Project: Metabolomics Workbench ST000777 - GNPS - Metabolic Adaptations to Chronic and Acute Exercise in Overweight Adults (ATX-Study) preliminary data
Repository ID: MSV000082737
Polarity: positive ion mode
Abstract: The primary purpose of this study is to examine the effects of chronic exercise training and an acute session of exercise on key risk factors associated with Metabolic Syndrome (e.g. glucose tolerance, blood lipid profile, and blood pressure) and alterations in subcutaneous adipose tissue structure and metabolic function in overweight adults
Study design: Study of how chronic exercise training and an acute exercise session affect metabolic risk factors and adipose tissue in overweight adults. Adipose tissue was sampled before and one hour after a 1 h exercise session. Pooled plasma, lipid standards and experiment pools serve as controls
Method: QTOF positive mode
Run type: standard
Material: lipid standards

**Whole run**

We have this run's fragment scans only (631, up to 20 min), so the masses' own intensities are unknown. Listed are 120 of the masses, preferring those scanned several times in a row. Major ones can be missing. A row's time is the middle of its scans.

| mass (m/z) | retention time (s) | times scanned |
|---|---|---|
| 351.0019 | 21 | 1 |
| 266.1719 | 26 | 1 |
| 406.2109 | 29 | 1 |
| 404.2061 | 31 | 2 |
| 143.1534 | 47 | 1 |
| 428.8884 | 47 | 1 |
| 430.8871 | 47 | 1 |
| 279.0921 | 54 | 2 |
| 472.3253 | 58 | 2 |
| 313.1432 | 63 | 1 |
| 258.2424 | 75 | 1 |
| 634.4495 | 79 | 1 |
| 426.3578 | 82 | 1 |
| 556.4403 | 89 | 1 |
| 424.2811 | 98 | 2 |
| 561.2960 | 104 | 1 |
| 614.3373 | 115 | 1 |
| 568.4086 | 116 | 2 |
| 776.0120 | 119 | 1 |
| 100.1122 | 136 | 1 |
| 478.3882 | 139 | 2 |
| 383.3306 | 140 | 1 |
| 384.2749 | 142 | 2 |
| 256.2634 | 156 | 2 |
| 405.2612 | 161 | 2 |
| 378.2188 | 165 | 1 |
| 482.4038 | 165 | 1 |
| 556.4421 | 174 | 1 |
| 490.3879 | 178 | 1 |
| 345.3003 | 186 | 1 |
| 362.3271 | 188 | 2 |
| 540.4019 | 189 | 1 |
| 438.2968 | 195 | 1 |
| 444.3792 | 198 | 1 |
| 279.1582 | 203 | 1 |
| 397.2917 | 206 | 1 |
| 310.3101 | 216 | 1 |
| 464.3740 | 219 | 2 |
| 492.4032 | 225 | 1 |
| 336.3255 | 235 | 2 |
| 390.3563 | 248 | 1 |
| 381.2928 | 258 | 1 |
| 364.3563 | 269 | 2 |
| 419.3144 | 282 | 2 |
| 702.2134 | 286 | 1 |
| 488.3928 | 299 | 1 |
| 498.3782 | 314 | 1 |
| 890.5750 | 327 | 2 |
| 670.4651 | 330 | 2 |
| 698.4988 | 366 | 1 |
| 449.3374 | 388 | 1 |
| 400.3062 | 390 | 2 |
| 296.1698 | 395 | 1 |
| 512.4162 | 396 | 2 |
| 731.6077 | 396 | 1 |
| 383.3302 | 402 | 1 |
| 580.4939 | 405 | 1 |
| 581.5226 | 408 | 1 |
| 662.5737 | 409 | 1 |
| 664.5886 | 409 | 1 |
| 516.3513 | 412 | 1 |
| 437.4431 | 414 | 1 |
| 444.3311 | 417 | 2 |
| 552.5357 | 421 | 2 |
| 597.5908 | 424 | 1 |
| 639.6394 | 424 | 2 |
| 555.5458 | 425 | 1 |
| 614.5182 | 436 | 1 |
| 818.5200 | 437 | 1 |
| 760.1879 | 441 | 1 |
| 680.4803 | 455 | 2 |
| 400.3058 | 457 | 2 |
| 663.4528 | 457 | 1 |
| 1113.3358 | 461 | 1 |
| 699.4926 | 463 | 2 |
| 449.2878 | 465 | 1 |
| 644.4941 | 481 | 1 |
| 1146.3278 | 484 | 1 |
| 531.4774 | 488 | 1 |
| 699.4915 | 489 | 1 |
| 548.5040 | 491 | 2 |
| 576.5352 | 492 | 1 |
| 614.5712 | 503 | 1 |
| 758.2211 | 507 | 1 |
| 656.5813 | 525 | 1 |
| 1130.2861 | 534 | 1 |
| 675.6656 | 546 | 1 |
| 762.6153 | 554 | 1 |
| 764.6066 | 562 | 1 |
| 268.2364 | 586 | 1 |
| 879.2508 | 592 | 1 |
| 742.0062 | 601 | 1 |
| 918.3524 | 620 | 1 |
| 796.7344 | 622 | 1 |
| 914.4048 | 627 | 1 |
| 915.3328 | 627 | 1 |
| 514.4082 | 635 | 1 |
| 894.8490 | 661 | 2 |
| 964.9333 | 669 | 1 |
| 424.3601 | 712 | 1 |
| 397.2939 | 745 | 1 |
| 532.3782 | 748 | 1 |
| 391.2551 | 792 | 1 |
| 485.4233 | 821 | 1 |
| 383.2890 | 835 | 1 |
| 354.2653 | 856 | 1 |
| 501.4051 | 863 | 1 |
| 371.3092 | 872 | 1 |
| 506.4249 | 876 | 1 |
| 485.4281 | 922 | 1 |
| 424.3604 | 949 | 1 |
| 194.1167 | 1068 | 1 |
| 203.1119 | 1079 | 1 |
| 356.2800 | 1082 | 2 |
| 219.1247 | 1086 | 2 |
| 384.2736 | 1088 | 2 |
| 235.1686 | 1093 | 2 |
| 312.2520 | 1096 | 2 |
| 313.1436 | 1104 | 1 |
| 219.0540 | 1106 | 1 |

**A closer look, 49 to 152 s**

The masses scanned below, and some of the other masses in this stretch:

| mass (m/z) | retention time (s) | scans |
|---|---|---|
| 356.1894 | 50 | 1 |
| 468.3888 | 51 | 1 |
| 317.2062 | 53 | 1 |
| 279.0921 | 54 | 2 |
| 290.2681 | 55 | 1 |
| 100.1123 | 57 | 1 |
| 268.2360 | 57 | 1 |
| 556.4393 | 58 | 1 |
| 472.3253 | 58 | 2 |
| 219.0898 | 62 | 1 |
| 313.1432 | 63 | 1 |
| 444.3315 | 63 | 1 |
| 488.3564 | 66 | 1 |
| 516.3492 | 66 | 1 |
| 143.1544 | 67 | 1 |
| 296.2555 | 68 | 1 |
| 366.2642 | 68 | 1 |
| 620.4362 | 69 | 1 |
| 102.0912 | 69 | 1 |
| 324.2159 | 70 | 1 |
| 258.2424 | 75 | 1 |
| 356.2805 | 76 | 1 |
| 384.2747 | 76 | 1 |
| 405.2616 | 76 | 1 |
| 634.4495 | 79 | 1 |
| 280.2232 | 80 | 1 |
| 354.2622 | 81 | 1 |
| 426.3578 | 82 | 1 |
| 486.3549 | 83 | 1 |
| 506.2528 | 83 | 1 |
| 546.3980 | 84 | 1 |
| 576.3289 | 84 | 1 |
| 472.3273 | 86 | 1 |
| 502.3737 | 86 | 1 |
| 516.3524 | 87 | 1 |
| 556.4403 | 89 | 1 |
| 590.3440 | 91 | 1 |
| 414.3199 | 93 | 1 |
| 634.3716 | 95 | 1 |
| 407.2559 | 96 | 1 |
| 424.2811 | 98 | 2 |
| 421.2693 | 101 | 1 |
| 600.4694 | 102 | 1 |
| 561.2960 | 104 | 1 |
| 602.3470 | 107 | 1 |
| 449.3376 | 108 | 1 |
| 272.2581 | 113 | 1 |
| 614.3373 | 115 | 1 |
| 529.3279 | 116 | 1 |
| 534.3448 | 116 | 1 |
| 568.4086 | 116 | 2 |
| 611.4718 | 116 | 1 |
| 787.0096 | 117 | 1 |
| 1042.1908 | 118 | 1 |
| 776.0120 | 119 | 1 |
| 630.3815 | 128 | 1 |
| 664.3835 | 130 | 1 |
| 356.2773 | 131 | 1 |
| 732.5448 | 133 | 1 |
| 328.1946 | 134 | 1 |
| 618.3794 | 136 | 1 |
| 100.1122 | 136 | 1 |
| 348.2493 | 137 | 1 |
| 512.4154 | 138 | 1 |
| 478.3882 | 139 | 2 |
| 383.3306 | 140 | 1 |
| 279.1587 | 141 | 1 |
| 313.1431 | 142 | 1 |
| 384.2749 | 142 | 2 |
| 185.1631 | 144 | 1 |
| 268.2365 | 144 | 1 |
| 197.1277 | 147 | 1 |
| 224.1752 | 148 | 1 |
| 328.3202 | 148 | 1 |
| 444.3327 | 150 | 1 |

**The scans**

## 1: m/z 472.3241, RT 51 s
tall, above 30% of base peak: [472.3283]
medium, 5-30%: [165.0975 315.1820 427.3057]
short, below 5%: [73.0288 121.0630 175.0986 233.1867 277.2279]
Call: Losses from the precursor: CH3NO to 427.3057. Fragments with one fitting formula: 73.0288 C3H5O2+.

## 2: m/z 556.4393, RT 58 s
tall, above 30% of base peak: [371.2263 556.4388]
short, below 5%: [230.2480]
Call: [M+NH4]+ of C28H58O9; probably Octaethylene glycol monododecyl ether, CCCCCCCCCCCCOCCOCCOCCOCCOCCOCCOCCOCCO or a near isomer. This scan alone may not settle the call.
Peak assignments: 230.2480 = C14H32NO+; 371.2263 = C16H35O9+; 556.4388 = C28H62NO9+ precursor

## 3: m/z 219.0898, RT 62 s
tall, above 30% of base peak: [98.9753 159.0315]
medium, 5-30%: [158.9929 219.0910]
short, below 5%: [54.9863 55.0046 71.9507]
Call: Reads as metal adduct ion.

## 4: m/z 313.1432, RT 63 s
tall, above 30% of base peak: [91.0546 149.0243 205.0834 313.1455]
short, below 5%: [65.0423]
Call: [M+H]+ of C19H20O4; probably Benzyl butyl phthalate, CCCCOC(=O)c1ccccc1C(=O)OCc1ccccc1 or a near isomer.
Chance of each structure for C19H20O4 [M+H]+: Benzyl butyl phthalate, CCCCOC(=O)c1ccccc1C(=O)OCc1ccccc1 (0.45); not listed (0.55)
Peak assignments: 91.0546 = C7H7+; 149.0243 = C8H5O3+; 313.1455 = C19H21O4+ precursor

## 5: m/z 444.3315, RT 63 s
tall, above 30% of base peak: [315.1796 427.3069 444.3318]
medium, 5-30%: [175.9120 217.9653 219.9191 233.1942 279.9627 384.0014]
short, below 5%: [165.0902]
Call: Tentatively CC(C)(C)CC(C)(C)c1ccc(OCCOCCOCCOCCOCCO)cc1 (C24H42O6, [M+NH4]+). This scan alone may not settle the call.
Chance of each structure for C24H42O6 [M+NH4]+: CC(C)(C)CC(C)(C)c1ccc(OCCOCCOCCOCCOCCO)cc1 (0.68); CCCCCC(C)(C)c1ccc(OCCOCCOCCOCCOCCO)cc1 (0.03); not listed (0.29)
Peak assignments: 165.0902 = C10H13O2+; 315.1796 = C16H27O6+; 427.3069 = C24H43O6+ (NH3 lost); 444.3318 = C24H46NO6+ precursor

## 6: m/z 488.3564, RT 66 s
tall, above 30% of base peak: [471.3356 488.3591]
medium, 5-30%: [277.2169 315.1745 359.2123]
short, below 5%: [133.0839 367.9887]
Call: Tentative composition C26H50NO7+. The call may need more than this one scan.
Chance of each structure for C26H46O7 [M+NH4]+: CC(C)(C)CC(C)(C)c1ccc(OCCOCCOCCOCCOCCOCCO)cc1 (0.33); not listed (0.67)
Peak assignments: 471.3356 = C26H47O7+ (NH3 lost); 488.3591 = C26H50NO7+ precursor

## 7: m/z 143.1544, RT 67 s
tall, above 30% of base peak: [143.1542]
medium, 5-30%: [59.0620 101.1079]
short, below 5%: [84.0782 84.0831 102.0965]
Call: Likely formula C8H18N2 ([M+H]+, ion C8H19N2+).

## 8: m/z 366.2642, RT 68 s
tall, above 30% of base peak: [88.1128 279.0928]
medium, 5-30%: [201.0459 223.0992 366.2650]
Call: Tentative composition C21H36NO4+. This scan alone may not settle the call.
Peak assignments: 88.1128 = C5H14N+; 366.2650 = C21H36NO4+ precursor

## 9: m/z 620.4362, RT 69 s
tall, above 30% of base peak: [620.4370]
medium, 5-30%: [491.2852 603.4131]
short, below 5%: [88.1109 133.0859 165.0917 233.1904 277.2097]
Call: Losses from the precursor: NH3 to 603.4131. Fragments with one fitting formula: 88.1109 C5H14N+.

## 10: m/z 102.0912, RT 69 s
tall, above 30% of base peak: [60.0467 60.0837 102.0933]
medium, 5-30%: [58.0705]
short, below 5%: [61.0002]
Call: Tentative composition C5H12NO+.

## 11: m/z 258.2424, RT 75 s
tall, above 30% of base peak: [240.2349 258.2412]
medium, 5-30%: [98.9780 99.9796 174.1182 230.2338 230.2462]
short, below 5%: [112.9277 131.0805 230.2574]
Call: The ion is C15H32NO2+.

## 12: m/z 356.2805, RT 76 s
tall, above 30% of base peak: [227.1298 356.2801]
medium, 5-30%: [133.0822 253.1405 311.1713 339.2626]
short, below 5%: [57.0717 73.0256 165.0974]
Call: Tentatively CC(C)(C)CC(C)(C)c1ccc(OCCOCCOCCO)cc1 (C20H34O4, [M+NH4]+). This scan alone may not settle the call.
Chance of each structure for C20H34O4 [M+NH4]+: CC(C)(C)CC(C)(C)c1ccc(OCCOCCOCCO)cc1 (0.65); not listed (0.35)
Peak assignments: 227.1298 = C12H19O4+; 356.2801 = C20H38NO4+ precursor

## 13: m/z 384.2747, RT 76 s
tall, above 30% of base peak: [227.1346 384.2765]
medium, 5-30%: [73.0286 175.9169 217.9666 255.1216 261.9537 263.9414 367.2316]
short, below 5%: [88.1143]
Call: Fragments with one fitting formula: 73.0286 C3H5O2+.

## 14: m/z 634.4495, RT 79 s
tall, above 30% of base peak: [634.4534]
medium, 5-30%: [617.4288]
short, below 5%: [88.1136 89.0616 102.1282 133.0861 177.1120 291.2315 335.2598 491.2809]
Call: Tentatively Nonoxynol-9, CCCCCCCCCc1ccc(OCCOCCOCCOCCOCCOCCOCCOCCOCCO)cc1 (C33H60O10, [M+NH4]+). Class: Phenol ethers.
Chance of each structure for C33H60O10 [M+NH4]+: Nonoxynol-9, CCCCCCCCCc1ccc(OCCOCCOCCOCCOCCOCCOCCOCCOCCO)cc1 (0.64); CCC(C)CCC(CC)c1ccc(OCCOCCOCCOCCOCCOCCOCCOCCOCCO)cc1 (0.07); CCC(C)CC(C)(CC)c1ccc(OCCOCCOCCOCCOCCOCCOCCOCCOCCO)cc1 (0.06); CCCCCCC(C)(C)c1ccc(OCCOCCOCCOCCOCCOCCOCCOCCOCCO)cc1 (0.04); not listed (0.19)
Peak assignments: 133.0861 = C6H13O3+; 177.1120 = C8H17O4+; 291.2315 = C19H31O2+; 335.2598 = C21H35O3+; 617.4288 = C33H61O10+ (NH3 lost); 634.4534 = C33H64NO10+ precursor

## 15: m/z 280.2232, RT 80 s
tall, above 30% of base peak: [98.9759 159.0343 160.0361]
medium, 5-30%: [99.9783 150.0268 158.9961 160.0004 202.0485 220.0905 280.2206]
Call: The ion is C15H31NNaO2+. This ion alone may not settle the call. Some main peaks are unassigned, so the spectrum may be mixed.

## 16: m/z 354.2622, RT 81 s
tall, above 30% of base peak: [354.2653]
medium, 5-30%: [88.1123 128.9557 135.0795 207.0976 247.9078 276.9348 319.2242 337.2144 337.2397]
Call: Tentative composition C20H36NO4+.

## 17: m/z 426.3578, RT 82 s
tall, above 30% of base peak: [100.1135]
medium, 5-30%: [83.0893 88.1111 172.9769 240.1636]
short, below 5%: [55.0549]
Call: Tentative composition C25H48NO4+.
Peak assignments: 55.0549 = C4H7+; 88.1111 = C5H14N+; 100.1135 = C6H14N+

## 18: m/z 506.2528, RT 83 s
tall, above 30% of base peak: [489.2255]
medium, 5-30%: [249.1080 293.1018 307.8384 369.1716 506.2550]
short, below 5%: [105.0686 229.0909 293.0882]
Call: Tentative composition C30H36NO6+.
Peak assignments: 293.1018 = C15H17O6+; 369.1716 = C22H25O5+; 489.2255 = C30H33O6+ (NH3 lost); 506.2550 = C30H36NO6+ precursor

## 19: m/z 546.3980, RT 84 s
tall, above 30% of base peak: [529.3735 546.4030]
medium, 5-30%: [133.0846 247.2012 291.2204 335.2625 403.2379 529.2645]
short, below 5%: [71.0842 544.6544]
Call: Likely formula C29H52O8 ([M+NH4]+, ion C29H56NO8+). This scan alone may not settle the call.
Peak assignments: 529.3735 = C29H53O8+ (NH3 lost); 546.4030 = C29H56NO8+ precursor

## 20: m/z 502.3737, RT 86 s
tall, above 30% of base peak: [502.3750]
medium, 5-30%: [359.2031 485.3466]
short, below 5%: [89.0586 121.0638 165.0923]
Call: Likely formula C27H48O7 ([M+NH4]+, ion C27H52NO7+). This scan alone may not settle the call.
Chance of each structure for C27H48O7 [M+NH4]+: CCCCCCC(C)(C)c1ccc(OCCOCCOCCOCCOCCOCCO)cc1 (0.11); CCCCCCCCCc1ccc(OCCOCCOCCOCCOCCOCCO)cc1 (0.10); not listed (0.79)
Peak assignments: 121.0638 = C8H9O+; 165.0923 = C10H13O2+; 485.3466 = C27H49O7+ (NH3 lost); 502.3750 = C27H52NO7+ precursor

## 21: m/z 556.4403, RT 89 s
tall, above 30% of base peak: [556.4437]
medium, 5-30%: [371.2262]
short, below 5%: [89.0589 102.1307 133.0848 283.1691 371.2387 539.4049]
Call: Tentatively Octaethylene glycol monododecyl ether, CCCCCCCCCCCCOCCOCCOCCOCCOCCOCCOCCOCCO or a related isomer (C28H58O9, [M+NH4]+).
Chance of each structure for C28H58O9 [M+NH4]+: Octaethylene glycol monododecyl ether, CCCCCCCCCCCCOCCOCCOCCOCCOCCOCCOCCOCCO (0.39); not listed (0.61)
Peak assignments: 89.0589 = C4H9O2+; 133.0848 = C6H13O3+; 371.2262 = C16H35O9+; 556.4437 = C28H62NO9+ precursor

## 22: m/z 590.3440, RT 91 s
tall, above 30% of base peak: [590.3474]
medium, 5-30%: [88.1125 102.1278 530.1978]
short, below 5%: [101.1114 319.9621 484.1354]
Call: Fragments with one fitting formula: 102.1278 C6H16N+, 88.1125 C5H14N+.

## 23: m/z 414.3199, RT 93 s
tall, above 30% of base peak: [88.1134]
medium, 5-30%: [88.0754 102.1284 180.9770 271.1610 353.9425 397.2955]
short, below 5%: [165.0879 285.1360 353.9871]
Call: The ion is C23H44NO5+. This scan alone may not settle the call.
Peak assignments: 397.2955 = C23H41O5+ (NH3 lost)

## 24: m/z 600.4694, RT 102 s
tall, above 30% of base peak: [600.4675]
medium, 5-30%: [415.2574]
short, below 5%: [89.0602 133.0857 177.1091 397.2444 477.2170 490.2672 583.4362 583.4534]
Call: [M+NH4]+ of C30H62O10: Polidocanol, CCCCCCCCCCCCOCCOCCOCCOCCOCCOCCOCCOCCOCCO, or an isomer much like it.
Chance of each structure for C30H62O10 [M+NH4]+: Polidocanol, CCCCCCCCCCCCOCCOCCOCCOCCOCCOCCOCCOCCOCCO (0.42); not listed (0.58)
Peak assignments: 89.0602 = C4H9O2+; 133.0857 = C6H13O3+; 415.2574 = C18H39O10+; 600.4675 = C30H66NO10+ precursor

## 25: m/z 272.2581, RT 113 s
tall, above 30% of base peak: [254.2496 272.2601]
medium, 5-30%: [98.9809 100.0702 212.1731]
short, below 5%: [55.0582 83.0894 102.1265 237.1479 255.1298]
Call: Likely formula C16H33NO2 ([M+H]+, ion C16H34NO2+).
Chance of each structure for C16H33NO2 [M+H]+: 3-hydroxyundecanoyl amylamine, CCCCCCCCC(O)CC(=O)NCCCCC (0.20); 3-dehydrohexadecasphinganine, CCCCCCCCCCCCCC(=O)C(N)CO (0.04); not listed (0.76)
Peak assignments: 254.2496 = C16H32NO+ (H2O lost); 272.2601 = C16H34NO2+ precursor

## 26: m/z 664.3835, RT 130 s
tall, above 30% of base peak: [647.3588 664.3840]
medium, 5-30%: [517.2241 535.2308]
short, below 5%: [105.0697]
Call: Losses from the precursor: NH3 to 647.3588.

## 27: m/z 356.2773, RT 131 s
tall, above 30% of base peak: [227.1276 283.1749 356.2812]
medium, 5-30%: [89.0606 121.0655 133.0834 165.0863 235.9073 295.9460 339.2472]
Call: Tentatively CC(C)(C)CC(C)(C)c1ccc(OCCOCCOCCO)cc1 (C20H34O4, [M+NH4]+). This scan alone may not settle the call.
Chance of each structure for C20H34O4 [M+NH4]+: CC(C)(C)CC(C)(C)c1ccc(OCCOCCOCCO)cc1 (0.58); not listed (0.42)
Peak assignments: 121.0655 = C8H9O+; 227.1276 = C12H19O4+; 356.2812 = C20H38NO4+ precursor

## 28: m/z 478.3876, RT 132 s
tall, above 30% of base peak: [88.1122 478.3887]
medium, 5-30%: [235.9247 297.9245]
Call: Tentative composition C29H52NO4+.
Peak assignments: 88.1122 = C5H14N+; 478.3887 = C29H52NO4+ precursor

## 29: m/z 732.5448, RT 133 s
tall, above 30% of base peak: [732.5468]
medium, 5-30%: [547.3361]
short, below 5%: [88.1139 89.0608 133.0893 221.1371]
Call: Likely formula C36H74O13 ([M+NH4]+, ion C36H78NO13+).
Chance of each structure for C36H74O13 [M+NH4]+: CCCCCCCCCCCCOCCOCCOCCOCCOCCOCCOCCOCCOCCOCCOCCOCCO (0.18); CCCCCCCCCCC(C)OCCOCCOCCOCCOCCOCCOCCOCCOCCOCCOCCOCCO (in silico) (0.04); not listed (0.78)
Peak assignments: 89.0608 = C4H9O2+; 221.1371 = C10H21O5+; 547.3361 = C24H51O13+; 732.5468 = C36H78NO13+ precursor

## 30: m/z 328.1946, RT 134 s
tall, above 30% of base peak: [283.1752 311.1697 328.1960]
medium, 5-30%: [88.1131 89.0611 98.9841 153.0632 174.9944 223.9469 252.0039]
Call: Tentatively O=COCCOCCOCCOCCOCCOCCO or a related isomer (C13H26O8, [M+NH4]+).
Chance of each structure for C13H26O8 [M+NH4]+: O=COCCOCCOCCOCCOCCOCCO (0.40); not listed (0.60)
Peak assignments: 89.0611 = C4H9O2+; 283.1752 = C12H27O7+ (CH3NO lost); 311.1697 = C13H27O8+ (NH3 lost); 328.1960 = C13H30NO8+ precursor

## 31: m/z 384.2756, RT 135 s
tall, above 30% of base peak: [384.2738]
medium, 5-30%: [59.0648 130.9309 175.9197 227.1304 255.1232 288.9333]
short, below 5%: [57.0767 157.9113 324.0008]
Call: No annotation.

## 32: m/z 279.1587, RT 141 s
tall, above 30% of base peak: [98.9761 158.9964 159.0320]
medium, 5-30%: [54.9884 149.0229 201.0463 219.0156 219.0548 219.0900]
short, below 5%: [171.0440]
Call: Likely calcium adduct ion: CaC10H27N2O4+.

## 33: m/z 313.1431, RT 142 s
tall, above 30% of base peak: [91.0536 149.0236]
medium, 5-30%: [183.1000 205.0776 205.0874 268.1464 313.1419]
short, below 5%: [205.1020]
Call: [M+H]+ of C19H20O4; probably Benzyl butyl phthalate, CCCCOC(=O)c1ccccc1C(=O)OCc1ccccc1 or a near isomer.
Chance of each structure for C19H20O4 [M+H]+: Benzyl butyl phthalate, CCCCOC(=O)c1ccccc1C(=O)OCc1ccccc1 (0.44); not listed (0.56)
Peak assignments: 91.0536 = C7H7+; 149.0236 = C8H5O3+; 205.0874 = C12H13O3+; 313.1419 = C19H21O4+ precursor

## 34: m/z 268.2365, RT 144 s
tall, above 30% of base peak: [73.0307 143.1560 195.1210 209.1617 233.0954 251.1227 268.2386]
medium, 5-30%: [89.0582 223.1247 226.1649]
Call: Not annotated.

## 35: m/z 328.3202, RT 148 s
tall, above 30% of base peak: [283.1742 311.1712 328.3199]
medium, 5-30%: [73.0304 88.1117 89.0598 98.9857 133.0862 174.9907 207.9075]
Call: Tentative composition C20H42NO2+.

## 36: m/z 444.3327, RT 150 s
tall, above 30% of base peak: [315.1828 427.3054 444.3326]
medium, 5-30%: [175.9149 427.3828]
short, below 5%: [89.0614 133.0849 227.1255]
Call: Tentatively CC(C)(C)CC(C)(C)c1ccc(OCCOCCOCCOCCOCCO)cc1 or a related isomer (C24H42O6, [M+NH4]+).
Chance of each structure for C24H42O6 [M+NH4]+: CC(C)(C)CC(C)(C)c1ccc(OCCOCCOCCOCCOCCO)cc1 (0.43); not listed (0.57)
Peak assignments: 315.1828 = C16H27O6+; 427.3054 = C24H43O6+ (NH3 lost); 444.3326 = C24H46NO6+ precursor

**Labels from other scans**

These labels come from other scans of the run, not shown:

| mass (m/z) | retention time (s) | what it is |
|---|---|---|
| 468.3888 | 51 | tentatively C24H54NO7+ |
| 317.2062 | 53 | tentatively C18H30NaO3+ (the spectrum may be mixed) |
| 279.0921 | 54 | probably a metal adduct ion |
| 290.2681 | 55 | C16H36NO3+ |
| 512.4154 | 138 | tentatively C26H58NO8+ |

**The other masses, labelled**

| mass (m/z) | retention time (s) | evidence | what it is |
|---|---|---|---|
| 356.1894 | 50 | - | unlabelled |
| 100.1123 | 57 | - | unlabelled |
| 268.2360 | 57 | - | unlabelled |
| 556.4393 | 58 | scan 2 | likely Octaethylene glycol monododecyl ether or an isomer, C28H58O9 [M+NH4]+, usually a lab contaminant |
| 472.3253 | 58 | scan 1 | unlabelled |
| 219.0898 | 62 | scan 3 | probably a metal adduct ion |
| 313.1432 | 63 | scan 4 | likely Benzyl butyl phthalate or an isomer, C19H20O4 [M+H]+, usually a lab contaminant |
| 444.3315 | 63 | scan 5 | tentatively CC(C)(C)CC(C)(C)c1ccc(OCCOCCOCCOCCOCCO)cc1, C24H42O6 [M+NH4]+, usually a lab contaminant |
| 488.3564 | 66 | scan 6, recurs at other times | tentatively C26H50NO7+ (perhaps background, or a peak's tail) |
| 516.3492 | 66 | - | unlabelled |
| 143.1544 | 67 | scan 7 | probably C8H18N2 [M+H]+ |
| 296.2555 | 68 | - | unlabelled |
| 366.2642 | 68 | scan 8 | tentatively C21H36NO4+ |
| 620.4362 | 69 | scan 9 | unlabelled |
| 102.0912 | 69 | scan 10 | tentatively C5H12NO+ |
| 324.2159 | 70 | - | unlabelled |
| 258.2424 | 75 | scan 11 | probably C15H32NO2+ |
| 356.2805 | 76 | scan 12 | tentatively CC(C)(C)CC(C)(C)c1ccc(OCCOCCOCCO)cc1, C20H34O4 [M+NH4]+, usually a lab contaminant |
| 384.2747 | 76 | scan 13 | unlabelled |
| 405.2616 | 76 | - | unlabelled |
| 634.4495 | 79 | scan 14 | tentatively Nonoxynol-9, C33H60O10 [M+NH4]+, usually a lab contaminant |
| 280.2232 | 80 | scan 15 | probably C15H31NNaO2+ (the spectrum may be mixed) |
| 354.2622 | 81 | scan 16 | tentatively C20H36NO4+ |
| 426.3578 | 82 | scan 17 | tentatively C25H48NO4+ |
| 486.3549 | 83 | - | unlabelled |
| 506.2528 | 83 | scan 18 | tentatively C30H36NO6+ |
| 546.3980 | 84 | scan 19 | probably C29H52O8 [M+NH4]+ |
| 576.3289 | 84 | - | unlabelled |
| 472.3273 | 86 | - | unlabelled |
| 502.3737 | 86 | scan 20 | probably C27H48O7 [M+NH4]+ |
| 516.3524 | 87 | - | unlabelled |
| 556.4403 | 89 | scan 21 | tentatively Octaethylene glycol monododecyl ether or an isomer, C28H58O9 [M+NH4]+, usually a lab contaminant |
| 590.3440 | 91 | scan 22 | unlabelled |
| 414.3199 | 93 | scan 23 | probably C23H44NO5+ |
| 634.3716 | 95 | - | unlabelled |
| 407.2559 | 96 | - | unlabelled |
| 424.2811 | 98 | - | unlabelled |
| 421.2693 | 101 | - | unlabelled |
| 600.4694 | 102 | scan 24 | Polidocanol or an isomer, C30H62O10 [M+NH4]+, usually a lab contaminant |
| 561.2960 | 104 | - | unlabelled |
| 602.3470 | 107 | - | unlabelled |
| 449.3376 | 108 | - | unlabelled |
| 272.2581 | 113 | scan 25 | probably C16H33NO2 [M+H]+ |
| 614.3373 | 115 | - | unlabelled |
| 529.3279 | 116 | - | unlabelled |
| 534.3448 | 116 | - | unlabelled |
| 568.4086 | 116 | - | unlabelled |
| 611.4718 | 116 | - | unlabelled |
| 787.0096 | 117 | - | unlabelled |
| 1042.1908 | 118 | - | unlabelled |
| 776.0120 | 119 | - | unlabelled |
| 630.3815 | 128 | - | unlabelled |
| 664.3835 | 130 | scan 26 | unlabelled |
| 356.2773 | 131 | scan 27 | tentatively CC(C)(C)CC(C)(C)c1ccc(OCCOCCOCCO)cc1, C20H34O4 [M+NH4]+, usually a lab contaminant |
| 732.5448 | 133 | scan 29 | probably C36H74O13 [M+NH4]+ |
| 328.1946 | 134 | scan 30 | tentatively O=COCCOCCOCCOCCOCCOCCO or an isomer, C13H26O8 [M+NH4]+, usually a lab contaminant |
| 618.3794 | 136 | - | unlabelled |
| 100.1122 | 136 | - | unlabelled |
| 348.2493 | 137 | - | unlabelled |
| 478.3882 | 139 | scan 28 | tentatively C29H52NO4+ |
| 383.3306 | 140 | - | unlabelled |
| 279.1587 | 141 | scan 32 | probably a calcium adduct ion |
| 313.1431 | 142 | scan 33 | likely Benzyl butyl phthalate or an isomer, C19H20O4 [M+H]+, usually a lab contaminant |
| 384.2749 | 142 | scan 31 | unlabelled |
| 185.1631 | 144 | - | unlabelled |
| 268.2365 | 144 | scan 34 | unlabelled |
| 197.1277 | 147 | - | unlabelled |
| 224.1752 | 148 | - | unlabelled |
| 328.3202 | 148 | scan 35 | tentatively C20H42NO2+ |
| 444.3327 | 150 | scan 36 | tentatively CC(C)(C)CC(C)(C)c1ccc(OCCOCCOCCOCCOCCO)cc1 or an isomer, C24H42O6 [M+NH4]+, usually a lab contaminant |